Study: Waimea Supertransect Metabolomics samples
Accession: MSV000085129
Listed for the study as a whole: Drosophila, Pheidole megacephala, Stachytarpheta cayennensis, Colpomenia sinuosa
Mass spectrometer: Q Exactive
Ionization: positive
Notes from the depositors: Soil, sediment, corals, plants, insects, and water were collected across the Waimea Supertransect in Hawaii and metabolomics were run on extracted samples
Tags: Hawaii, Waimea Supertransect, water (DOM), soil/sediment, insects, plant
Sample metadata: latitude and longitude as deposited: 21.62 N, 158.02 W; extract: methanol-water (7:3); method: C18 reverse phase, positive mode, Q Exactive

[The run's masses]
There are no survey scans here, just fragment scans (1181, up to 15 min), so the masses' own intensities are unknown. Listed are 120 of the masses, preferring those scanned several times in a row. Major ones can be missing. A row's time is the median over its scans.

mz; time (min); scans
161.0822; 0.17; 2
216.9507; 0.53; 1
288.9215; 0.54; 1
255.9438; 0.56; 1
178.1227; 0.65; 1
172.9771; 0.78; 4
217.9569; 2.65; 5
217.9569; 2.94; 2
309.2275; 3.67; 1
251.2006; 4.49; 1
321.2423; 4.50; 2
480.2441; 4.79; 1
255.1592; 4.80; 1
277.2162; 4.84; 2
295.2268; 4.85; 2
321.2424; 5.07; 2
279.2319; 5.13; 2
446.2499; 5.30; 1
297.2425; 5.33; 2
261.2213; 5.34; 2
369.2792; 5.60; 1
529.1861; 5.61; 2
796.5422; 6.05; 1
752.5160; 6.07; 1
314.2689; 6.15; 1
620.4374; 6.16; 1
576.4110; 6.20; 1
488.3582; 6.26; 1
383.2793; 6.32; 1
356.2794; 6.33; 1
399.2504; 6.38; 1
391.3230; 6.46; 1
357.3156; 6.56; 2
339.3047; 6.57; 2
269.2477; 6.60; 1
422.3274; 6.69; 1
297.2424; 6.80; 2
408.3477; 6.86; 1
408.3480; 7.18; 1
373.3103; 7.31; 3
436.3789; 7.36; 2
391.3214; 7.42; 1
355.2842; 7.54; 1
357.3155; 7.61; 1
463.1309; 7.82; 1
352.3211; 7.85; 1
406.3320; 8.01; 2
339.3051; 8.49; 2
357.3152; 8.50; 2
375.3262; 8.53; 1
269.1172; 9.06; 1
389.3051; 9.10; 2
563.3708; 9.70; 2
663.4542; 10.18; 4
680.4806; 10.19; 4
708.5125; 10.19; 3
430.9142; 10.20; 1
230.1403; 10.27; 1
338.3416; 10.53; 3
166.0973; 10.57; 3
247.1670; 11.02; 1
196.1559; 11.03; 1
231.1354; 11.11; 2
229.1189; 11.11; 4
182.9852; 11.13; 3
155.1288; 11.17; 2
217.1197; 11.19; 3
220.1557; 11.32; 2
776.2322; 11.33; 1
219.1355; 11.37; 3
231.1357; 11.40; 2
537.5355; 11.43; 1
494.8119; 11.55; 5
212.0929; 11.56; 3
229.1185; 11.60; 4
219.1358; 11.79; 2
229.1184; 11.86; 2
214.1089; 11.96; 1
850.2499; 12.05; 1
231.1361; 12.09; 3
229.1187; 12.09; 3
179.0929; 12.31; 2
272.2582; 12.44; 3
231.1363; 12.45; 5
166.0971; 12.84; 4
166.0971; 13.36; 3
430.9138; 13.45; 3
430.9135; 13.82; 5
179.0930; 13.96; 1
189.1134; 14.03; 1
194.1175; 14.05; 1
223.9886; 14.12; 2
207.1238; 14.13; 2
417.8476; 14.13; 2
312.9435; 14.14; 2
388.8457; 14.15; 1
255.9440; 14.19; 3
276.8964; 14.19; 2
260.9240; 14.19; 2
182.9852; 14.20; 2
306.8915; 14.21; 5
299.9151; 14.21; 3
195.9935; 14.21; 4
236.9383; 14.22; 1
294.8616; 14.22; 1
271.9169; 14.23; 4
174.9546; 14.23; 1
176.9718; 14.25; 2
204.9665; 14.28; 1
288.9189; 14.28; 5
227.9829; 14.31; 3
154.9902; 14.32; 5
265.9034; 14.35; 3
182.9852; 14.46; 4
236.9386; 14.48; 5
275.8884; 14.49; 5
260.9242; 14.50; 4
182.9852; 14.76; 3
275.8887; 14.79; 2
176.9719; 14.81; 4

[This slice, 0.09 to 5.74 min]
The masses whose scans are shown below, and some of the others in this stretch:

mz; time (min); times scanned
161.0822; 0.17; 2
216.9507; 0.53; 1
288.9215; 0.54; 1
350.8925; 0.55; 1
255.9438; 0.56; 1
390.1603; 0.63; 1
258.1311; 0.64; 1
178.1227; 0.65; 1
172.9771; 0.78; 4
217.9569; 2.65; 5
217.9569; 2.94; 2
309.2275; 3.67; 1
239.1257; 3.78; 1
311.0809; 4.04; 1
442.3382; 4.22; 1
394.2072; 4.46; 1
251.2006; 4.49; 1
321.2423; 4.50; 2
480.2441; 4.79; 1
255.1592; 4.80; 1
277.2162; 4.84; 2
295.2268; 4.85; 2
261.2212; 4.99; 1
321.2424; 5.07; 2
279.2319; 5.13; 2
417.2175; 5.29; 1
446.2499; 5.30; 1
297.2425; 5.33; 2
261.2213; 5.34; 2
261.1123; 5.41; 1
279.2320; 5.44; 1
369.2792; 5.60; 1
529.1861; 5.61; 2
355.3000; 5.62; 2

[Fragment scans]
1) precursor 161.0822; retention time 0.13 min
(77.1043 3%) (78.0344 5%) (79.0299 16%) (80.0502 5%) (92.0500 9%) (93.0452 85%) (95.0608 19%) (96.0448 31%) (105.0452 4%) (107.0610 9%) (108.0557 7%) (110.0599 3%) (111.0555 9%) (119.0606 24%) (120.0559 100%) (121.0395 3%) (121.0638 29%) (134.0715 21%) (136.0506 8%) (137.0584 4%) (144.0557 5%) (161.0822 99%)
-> Composition C8H9N4+; not identified further.
Peak assignments:
- 161.0822 C8H9N4+ (precursor)
- 144.0557 C8H6N3+
- 134.0715 C7H8N3+
- 121.0638 C6H7N3+•
- 120.0559 C6H6N3+
- 119.0606 C7H7N2+
- 108.0557 C5H6N3+
- 107.0610 C6H7N2+
- 95.0608 C5H7N2+
- 93.0452 C5H5N2+
- 92.0500 C6H6N+
- 80.0502 C5H6N+
- 79.0299 C4H3N2+
- 78.0344 C5H4N+

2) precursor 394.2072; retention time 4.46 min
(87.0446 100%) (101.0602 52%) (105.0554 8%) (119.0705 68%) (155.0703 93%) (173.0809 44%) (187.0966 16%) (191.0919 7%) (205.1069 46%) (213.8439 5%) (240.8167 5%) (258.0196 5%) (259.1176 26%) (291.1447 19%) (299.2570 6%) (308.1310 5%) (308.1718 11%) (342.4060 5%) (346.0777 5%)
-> Ion C17H32NO9+, likely [M+NH4]+ of C17H28O9; structure open. Likely class: Carboxylic acids and derivatives.
Peak assignments:
- 308.1718 C13H26NO7+
- 291.1447 C13H23O7+
- 259.1176 C12H19O6+
- 205.1069 C9H17O5+
- 191.0919 C8H15O5+
- 187.0966 C9H15O4+
- 173.0809 C8H13O4+
- 155.0703 C8H11O3+
- 119.0705 C5H11O3+
- 105.0554 C4H9O3+
- 101.0602 C5H9O2+
- 87.0446 C4H7O2+

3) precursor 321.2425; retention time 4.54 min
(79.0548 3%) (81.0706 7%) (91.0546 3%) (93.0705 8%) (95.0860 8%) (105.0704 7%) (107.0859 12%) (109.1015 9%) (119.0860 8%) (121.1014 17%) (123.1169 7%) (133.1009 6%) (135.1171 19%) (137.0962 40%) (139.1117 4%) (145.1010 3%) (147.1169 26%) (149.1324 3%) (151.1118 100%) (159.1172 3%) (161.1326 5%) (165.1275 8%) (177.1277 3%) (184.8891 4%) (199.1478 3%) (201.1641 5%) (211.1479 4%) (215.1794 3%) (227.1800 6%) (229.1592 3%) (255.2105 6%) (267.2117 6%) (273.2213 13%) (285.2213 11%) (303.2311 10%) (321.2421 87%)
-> Composition C20H33O3+; not identified further.
Peak assignments:
- 321.2421 C20H33O3+ (precursor)
- 285.2213 C20H29O+
- 273.2213 C19H29O+
- 267.2117 C20H27+
- 255.2105 C19H27+
- 227.1800 C17H23+
- 201.1641 C15H21+
- 165.1275 C11H17O+
- 161.1326 C12H17+
- 151.1118 C10H15O+
- 147.1169 C11H15+
- 137.0962 C9H13O+
- 135.1171 C10H15+
- 133.1009 C10H13+
- 123.1169 C9H15+
- 121.1014 C9H13+
- 119.0860 C9H11+
- 109.1015 C8H13+
- 107.0859 C8H11+
- 105.0704 C8H9+
- 95.0860 C7H11+
- 93.0705 C7H9+
- 81.0706 C6H9+

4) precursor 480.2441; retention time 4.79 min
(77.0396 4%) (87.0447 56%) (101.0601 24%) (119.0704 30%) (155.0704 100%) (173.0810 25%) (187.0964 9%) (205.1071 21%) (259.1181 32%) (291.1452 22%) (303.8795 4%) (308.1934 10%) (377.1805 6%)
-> Ion C21H38NO11+, likely [M+NH4]+ of C21H34O11; structure open.
Chance of each structure for C21H34O11 [M+NH4]+:
- 18% COC(=O)CC(C)OC(=O)CC(C)OC(=O)CC(C)OC(=O)CC(C)OC(=O)CC(C)O (in silico)
- 82% none of these
Peak assignments:
- 377.1805 C17H29O9+
- 291.1452 C13H23O7+
- 259.1181 C12H19O6+
- 205.1071 C9H17O5+
- 187.0964 C9H15O4+
- 173.0810 C8H13O4+
- 155.0704 C8H11O3+
- 119.0704 C5H11O3+
- 101.0601 C5H9O2+
- 87.0447 C4H7O2+
- 77.0396 C6H5+

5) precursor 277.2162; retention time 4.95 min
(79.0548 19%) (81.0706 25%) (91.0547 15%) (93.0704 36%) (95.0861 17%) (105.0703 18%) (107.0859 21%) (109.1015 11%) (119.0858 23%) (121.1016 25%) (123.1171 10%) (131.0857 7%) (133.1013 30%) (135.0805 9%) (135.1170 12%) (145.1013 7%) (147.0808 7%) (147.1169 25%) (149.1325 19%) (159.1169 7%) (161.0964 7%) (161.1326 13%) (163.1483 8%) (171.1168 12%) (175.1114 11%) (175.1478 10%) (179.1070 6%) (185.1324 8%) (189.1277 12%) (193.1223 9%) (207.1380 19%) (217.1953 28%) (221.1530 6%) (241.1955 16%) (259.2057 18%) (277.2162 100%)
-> Composition C18H29O2+; not identified further. Likely class: Fatty Acyls.
Peak assignments:
- 277.2162 C18H29O2+ (precursor)
- 259.2057 C18H27O+
- 241.1955 C18H25+
- 217.1953 C16H25+
- 207.1380 C13H19O2+
- 193.1223 C12H17O2+
- 189.1277 C13H17O+
- 179.1070 C11H15O2+
- 175.1478 C13H19+
- 175.1114 C12H15O+
- 163.1483 C12H19+
- 161.1326 C12H17+
- 161.0964 C11H13O+
- 159.1169 C12H15+
- 149.1325 C11H17+
- 147.1169 C11H15+
- 147.0808 C10H11O+
- 145.1013 C11H13+
- 135.1170 C10H15+
- 135.0805 C9H11O+
- 133.1013 C10H13+
- 131.0857 C10H11+
- 123.1171 C9H15+
- 121.1016 C9H13+
- 119.0858 C9H11+
- 109.1015 C8H13+
- 107.0859 C8H11+
- 105.0703 C8H9+
- 95.0861 C7H11+
- 93.0704 C7H9+
- 91.0547 C7H7+
- 81.0706 C6H9+
- 79.0548 C6H7+

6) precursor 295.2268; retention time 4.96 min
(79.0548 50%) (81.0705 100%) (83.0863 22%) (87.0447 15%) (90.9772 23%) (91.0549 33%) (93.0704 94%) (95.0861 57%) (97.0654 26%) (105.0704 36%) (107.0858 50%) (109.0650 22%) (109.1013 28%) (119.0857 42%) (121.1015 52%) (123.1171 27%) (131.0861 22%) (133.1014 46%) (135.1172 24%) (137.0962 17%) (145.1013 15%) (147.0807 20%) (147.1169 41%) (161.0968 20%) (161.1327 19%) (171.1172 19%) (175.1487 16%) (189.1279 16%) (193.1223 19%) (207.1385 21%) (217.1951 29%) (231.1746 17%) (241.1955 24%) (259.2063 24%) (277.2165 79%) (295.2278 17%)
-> Composition C18H31O3+; not identified further.
Peak assignments:
- 295.2278 C18H31O3+ (precursor)
- 277.2165 C18H29O2+
- 259.2063 C18H27O+
- 241.1955 C18H25+
- 231.1746 C16H23O+
- 217.1951 C16H25+
- 207.1385 C13H19O2+
- 193.1223 C12H17O2+
- 175.1487 C13H19+
- 161.1327 C12H17+
- 161.0968 C11H13O+
- 147.1169 C11H15+
- 147.0807 C10H11O+
- 145.1013 C11H13+
- 137.0962 C9H13O+
- 135.1172 C10H15+
- 133.1014 C10H13+
- 131.0861 C10H11+
- 123.1171 C9H15+
- 121.1015 C9H13+
- 119.0857 C9H11+
- 109.1013 C8H13+
- 109.0650 C7H9O+
- 107.0858 C8H11+
- 105.0704 C8H9+
- 97.0654 C6H9O+
- 95.0861 C7H11+
- 93.0704 C7H9+
- 91.0549 C7H7+
- 87.0447 C4H7O2+
- 83.0863 C6H11+
- 81.0705 C6H9+
- 79.0548 C6H7+

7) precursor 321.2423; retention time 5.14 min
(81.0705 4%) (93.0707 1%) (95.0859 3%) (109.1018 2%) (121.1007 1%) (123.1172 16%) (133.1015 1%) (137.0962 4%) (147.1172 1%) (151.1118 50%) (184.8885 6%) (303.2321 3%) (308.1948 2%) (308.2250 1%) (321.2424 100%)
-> Composition C20H33O3+; not identified further.
Peak assignments:
- 321.2424 C20H33O3+ (precursor)
- 303.2321 C20H31O2+
- 151.1118 C10H15O+
- 137.0962 C9H13O+
- 123.1172 C9H15+
- 109.1018 C8H13+
- 95.0859 C7H11+
- 81.0705 C6H9+

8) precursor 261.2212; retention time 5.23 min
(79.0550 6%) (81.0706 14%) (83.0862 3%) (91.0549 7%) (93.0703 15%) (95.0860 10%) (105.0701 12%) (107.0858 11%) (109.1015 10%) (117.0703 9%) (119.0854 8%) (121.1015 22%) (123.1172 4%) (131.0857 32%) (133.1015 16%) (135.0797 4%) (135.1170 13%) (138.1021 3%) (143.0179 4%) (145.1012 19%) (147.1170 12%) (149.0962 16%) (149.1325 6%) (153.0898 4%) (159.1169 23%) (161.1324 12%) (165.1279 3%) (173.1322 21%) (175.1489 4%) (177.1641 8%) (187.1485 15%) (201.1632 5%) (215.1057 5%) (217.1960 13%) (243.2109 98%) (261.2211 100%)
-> Composition C18H29O+; not identified further. Likely class: Fatty Acyls.
Peak assignments:
- 261.2211 C18H29O+ (precursor)
- 243.2109 C18H27+
- 217.1960 C16H25+
- 187.1485 C14H19+
- 177.1641 C13H21+
- 175.1489 C13H19+
- 173.1322 C13H17+
- 161.1324 C12H17+
- 159.1169 C12H15+
- 149.1325 C11H17+
- 149.0962 C10H13O+
- 147.1170 C11H15+
- 145.1012 C11H13+
- 135.1170 C10H15+
- 133.1015 C10H13+
- 131.0857 C10H11+
- 121.1015 C9H13+
- 119.0854 C9H11+
- 117.0703 C9H9+
- 109.1015 C8H13+
- 107.0858 C8H11+
- 105.0701 C8H9+
- 95.0860 C7H11+
- 93.0703 C7H9+
- 91.0549 C7H7+
- 81.0706 C6H9+
- 79.0550 C6H7+

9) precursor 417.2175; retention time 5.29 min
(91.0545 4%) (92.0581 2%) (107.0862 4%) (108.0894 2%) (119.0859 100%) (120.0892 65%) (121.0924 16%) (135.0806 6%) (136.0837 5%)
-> Best formula C26H28N2O3 as [M+H]+; not identified further.
Peak assignments:
- 135.0806 C9H11O+
- 119.0859 C9H11+

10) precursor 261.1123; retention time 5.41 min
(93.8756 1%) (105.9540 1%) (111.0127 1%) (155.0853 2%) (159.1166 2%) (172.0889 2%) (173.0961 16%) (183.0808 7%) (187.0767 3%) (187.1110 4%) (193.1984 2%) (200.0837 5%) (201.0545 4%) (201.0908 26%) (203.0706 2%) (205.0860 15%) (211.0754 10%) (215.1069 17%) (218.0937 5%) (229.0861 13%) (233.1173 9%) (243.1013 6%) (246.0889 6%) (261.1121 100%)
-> Composition C15H17O4+; not identified further.
Peak assignments:
- 261.1121 C15H17O4+ (precursor)
- 246.0889 C14H14O4+•
- 243.1013 C15H15O3+
- 233.1173 C14H17O3+
- 229.0861 C14H13O3+
- 218.0937 C13H14O3+•
- 215.1069 C14H15O2+
- 211.0754 C14H11O2+
- 205.0860 C12H13O3+
- 203.0706 C12H11O3+
- 201.0908 C13H13O2+
- 201.0545 C12H9O3+
- 200.0837 C13H12O2+•
- 187.0767 C12H11O2+
- 183.0808 C13H11O+
- 173.0961 C12H13O+
- 159.1166 C12H15+
- 155.0853 C12H11+

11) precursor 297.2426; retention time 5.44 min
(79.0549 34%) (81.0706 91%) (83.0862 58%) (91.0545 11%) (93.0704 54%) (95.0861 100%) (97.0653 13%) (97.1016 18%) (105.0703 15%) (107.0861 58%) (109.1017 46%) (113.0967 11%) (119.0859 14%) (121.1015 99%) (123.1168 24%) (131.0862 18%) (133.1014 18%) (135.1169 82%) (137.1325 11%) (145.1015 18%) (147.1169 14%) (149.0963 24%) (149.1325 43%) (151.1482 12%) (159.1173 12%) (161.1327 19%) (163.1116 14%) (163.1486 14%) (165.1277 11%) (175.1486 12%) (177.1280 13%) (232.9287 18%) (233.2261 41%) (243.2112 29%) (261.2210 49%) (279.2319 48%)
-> Composition C18H33O3+; not identified further.
Peak assignments:
- 279.2319 C18H31O2+
- 261.2210 C18H29O+
- 243.2112 C18H27+
- 233.2261 C17H29+
- 165.1277 C11H17O+
- 163.1486 C12H19+
- 163.1116 C11H15O+
- 161.1327 C12H17+
- 159.1173 C12H15+
- 151.1482 C11H19+
- 149.1325 C11H17+
- 149.0963 C10H13O+
- 147.1169 C11H15+
- 145.1015 C11H13+
- 137.1325 C10H17+
- 135.1169 C10H15+
- 133.1014 C10H13+
- 131.0862 C10H11+
- 123.1168 C9H15+
- 121.1015 C9H13+
- 119.0859 C9H11+
- 113.0967 C7H13O+
- 109.1017 C8H13+
- 107.0861 C8H11+
- 105.0703 C8H9+
- 97.1016 C7H13+
- 97.0653 C6H9O+
- 95.0861 C7H11+
- 93.0704 C7H9+
- 91.0545 C7H7+
- 83.0862 C6H11+
- 81.0706 C6H9+
- 79.0549 C6H7+

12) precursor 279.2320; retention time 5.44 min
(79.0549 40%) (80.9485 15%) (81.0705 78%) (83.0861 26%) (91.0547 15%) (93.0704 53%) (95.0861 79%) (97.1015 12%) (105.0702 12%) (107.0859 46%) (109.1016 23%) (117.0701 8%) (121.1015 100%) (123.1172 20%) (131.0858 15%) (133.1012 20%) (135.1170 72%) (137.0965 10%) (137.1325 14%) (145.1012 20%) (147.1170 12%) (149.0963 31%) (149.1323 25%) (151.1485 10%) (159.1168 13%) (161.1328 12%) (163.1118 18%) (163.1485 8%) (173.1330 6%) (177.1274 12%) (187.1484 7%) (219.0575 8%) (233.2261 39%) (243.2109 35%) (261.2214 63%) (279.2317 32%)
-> Composition C18H31O2+; not identified further. Likely class: Fatty Acyls.
Peak assignments:
- 279.2317 C18H31O2+ (precursor)
- 261.2214 C18H29O+
- 243.2109 C18H27+
- 233.2261 C17H29+
- 177.1274 C12H17O+
- 163.1485 C12H19+
- 163.1118 C11H15O+
- 161.1328 C12H17+
- 151.1485 C11H19+
- 149.1323 C11H17+
- 149.0963 C10H13O+
- 147.1170 C11H15+
- 145.1012 C11H13+
- 137.1325 C10H17+
- 137.0965 C9H13O+
- 135.1170 C10H15+
- 133.1012 C10H13+
- 131.0858 C10H11+
- 123.1172 C9H15+
- 121.1015 C9H13+
- 117.0701 C9H9+
- 109.1016 C8H13+
- 107.0859 C8H11+
- 105.0702 C8H9+
- 97.1015 C7H13+
- 95.0861 C7H11+
- 93.0704 C7H9+
- 91.0547 C7H7+
- 83.0861 C6H11+
- 81.0705 C6H9+
- 79.0549 C6H7+

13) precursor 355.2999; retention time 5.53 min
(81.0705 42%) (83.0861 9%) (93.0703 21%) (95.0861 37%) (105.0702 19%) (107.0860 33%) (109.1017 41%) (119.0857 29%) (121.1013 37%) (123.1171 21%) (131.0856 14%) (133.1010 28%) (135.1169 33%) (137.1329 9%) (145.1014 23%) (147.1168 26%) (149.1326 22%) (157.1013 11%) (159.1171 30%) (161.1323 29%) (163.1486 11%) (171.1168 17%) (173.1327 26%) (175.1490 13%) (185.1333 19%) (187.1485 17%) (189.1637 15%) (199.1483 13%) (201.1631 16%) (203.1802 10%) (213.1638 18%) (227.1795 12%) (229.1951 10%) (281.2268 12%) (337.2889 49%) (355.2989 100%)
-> Composition C25H39O+; not identified further.
Peak assignments:
- 355.2989 C25H39O+ (precursor)
- 337.2889 C25H37+
- 281.2268 C21H29+
- 229.1951 C17H25+
- 227.1795 C17H23+
- 213.1638 C16H21+
- 203.1802 C15H23+
- 199.1483 C15H19+
- 189.1637 C14H21+
- 187.1485 C14H19+
- 185.1333 C14H17+
- 175.1490 C13H19+
- 173.1327 C13H17+
- 171.1168 C13H15+
- 163.1486 C12H19+
- 161.1323 C12H17+
- 159.1171 C12H15+
- 157.1013 C12H13+
- 149.1326 C11H17+
- 147.1168 C11H15+
- 145.1014 C11H13+
- 137.1329 C10H17+
- 135.1169 C10H15+
- 133.1010 C10H13+
- 131.0856 C10H11+
- 123.1171 C9H15+
- 121.1013 C9H13+
- 119.0857 C9H11+
- 109.1017 C8H13+
- 107.0860 C8H11+
- 105.0702 C8H9+
- 95.0861 C7H11+
- 93.0703 C7H9+
- 83.0861 C6H11+
- 81.0705 C6H9+

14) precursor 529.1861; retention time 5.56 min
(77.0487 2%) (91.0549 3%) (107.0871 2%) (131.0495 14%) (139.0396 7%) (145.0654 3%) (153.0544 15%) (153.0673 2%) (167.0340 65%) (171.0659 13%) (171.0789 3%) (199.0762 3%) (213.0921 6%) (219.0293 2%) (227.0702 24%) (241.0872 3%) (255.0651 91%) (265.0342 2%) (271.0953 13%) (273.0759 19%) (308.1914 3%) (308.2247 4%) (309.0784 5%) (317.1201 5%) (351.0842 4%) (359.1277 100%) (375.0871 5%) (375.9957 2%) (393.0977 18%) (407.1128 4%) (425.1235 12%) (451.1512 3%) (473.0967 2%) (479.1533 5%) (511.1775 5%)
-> Ion C31H29O8+, likely [M+H]+ of C31H28O8; structure open.
Peak assignments:
- 511.1775 C31H27O7+
- 425.1235 C23H21O8+
- 407.1128 C23H19O7+
- 393.0977 C22H17O7+
- 375.0871 C22H15O6+
- 359.1277 C23H19O4+
- 273.0759 C15H13O5+
- 255.0651 C15H11O4+
- 227.0702 C14H11O3+
- 213.0921 C14H13O2+
- 171.0659 C8H11O4+
- 167.0340 C8H7O4+
- 153.0544 C8H9O3+
- 139.0396 C7H7O3+
- 131.0495 C9H7O+

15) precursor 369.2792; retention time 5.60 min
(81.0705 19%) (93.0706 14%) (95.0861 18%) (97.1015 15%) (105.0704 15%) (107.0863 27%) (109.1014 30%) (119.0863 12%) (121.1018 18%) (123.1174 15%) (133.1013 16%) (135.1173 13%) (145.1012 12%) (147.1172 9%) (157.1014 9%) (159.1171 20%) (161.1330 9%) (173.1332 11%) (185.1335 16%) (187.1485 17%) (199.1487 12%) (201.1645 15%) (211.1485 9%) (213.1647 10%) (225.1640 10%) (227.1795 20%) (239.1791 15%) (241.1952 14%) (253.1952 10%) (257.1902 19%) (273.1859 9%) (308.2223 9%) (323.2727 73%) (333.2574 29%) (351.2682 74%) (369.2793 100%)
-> Composition C25H37O2+; not identified further.
Peak assignments:
- 369.2793 C25H37O2+ (precursor)
- 351.2682 C25H35O+
- 273.1859 C18H25O2+
- 257.1902 C18H25O+
- 253.1952 C19H25+
- 241.1952 C18H25+
- 239.1791 C18H23+
- 227.1795 C17H23+
- 225.1640 C17H21+
- 213.1647 C16H21+
- 211.1485 C16H19+
- 201.1645 C15H21+
- 199.1487 C15H19+
- 187.1485 C14H19+
- 185.1335 C14H17+
- 173.1332 C13H17+
- 161.1330 C12H17+
- 159.1171 C12H15+
- 157.1014 C12H13+
- 147.1172 C11H15+
- 145.1012 C11H13+
- 135.1173 C10H15+
- 133.1013 C10H13+
- 123.1174 C9H15+
- 121.1018 C9H13+
- 119.0863 C9H11+
- 109.1014 C8H13+
- 107.0863 C8H11+
- 105.0704 C8H9+
- 97.1015 C7H13+
- 95.0861 C7H11+
- 93.0706 C7H9+
- 81.0705 C6H9+

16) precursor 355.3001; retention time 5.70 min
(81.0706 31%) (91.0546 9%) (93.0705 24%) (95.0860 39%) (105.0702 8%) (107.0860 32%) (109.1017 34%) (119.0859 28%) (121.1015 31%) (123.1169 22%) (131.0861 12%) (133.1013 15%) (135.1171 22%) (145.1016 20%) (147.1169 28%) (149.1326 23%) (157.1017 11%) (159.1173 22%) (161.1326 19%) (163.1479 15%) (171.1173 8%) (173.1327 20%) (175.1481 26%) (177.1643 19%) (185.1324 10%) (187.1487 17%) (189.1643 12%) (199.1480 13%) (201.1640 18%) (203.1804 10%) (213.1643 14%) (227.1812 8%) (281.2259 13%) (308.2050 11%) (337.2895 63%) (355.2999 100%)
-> Composition C25H39O+; not identified further.
Peak assignments:
- 355.2999 C25H39O+ (precursor)
- 337.2895 C25H37+
- 213.1643 C16H21+
- 203.1804 C15H23+
- 201.1640 C15H21+
- 199.1480 C15H19+
- 189.1643 C14H21+
- 187.1487 C14H19+
- 185.1324 C14H17+
- 177.1643 C13H21+
- 175.1481 C13H19+
- 173.1327 C13H17+
- 171.1173 C13H15+
- 163.1479 C12H19+
- 161.1326 C12H17+
- 159.1173 C12H15+
- 157.1017 C12H13+
- 149.1326 C11H17+
- 147.1169 C11H15+
- 145.1016 C11H13+
- 135.1171 C10H15+
- 133.1013 C10H13+
- 131.0861 C10H11+
- 123.1169 C9H15+
- 121.1015 C9H13+
- 119.0859 C9H11+
- 109.1017 C8H13+
- 107.0860 C8H11+
- 105.0702 C8H9+
- 95.0860 C7H11+
- 93.0705 C7H9+
- 91.0546 C7H7+
- 81.0706 C6H9+

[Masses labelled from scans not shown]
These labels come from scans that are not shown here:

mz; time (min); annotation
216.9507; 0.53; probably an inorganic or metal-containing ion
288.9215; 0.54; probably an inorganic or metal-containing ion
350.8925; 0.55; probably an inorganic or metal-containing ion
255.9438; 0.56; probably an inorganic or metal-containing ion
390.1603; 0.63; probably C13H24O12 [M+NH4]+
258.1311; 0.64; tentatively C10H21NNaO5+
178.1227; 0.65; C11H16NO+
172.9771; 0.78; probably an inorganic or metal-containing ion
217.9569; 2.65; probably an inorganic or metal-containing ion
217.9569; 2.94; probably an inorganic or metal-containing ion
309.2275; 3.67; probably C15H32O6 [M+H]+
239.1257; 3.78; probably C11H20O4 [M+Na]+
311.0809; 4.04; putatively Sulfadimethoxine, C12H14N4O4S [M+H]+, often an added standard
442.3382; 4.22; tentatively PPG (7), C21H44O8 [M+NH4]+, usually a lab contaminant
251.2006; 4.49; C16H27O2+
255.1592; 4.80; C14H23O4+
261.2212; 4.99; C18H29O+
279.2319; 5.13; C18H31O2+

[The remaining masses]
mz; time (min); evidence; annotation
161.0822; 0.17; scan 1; C8H9N4+
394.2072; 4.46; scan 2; probably C17H28O9 [M+NH4]+
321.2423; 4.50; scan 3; C20H33O3+
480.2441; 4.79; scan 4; probably C21H34O11 [M+NH4]+
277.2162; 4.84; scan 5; C18H29O2+
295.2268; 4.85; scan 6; C18H31O3+
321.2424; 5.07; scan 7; C20H33O3+
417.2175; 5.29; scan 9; probably C26H28N2O3 [M+H]+
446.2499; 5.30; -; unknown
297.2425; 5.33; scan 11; C18H33O3+
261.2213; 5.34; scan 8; C18H29O+
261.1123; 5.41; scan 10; C15H17O4+
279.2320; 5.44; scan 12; C18H31O2+
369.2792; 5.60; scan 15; C25H37O2+
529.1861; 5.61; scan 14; probably C31H28O8 [M+H]+
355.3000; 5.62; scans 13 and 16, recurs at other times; C25H39O+ (perhaps background, or a peak's tail)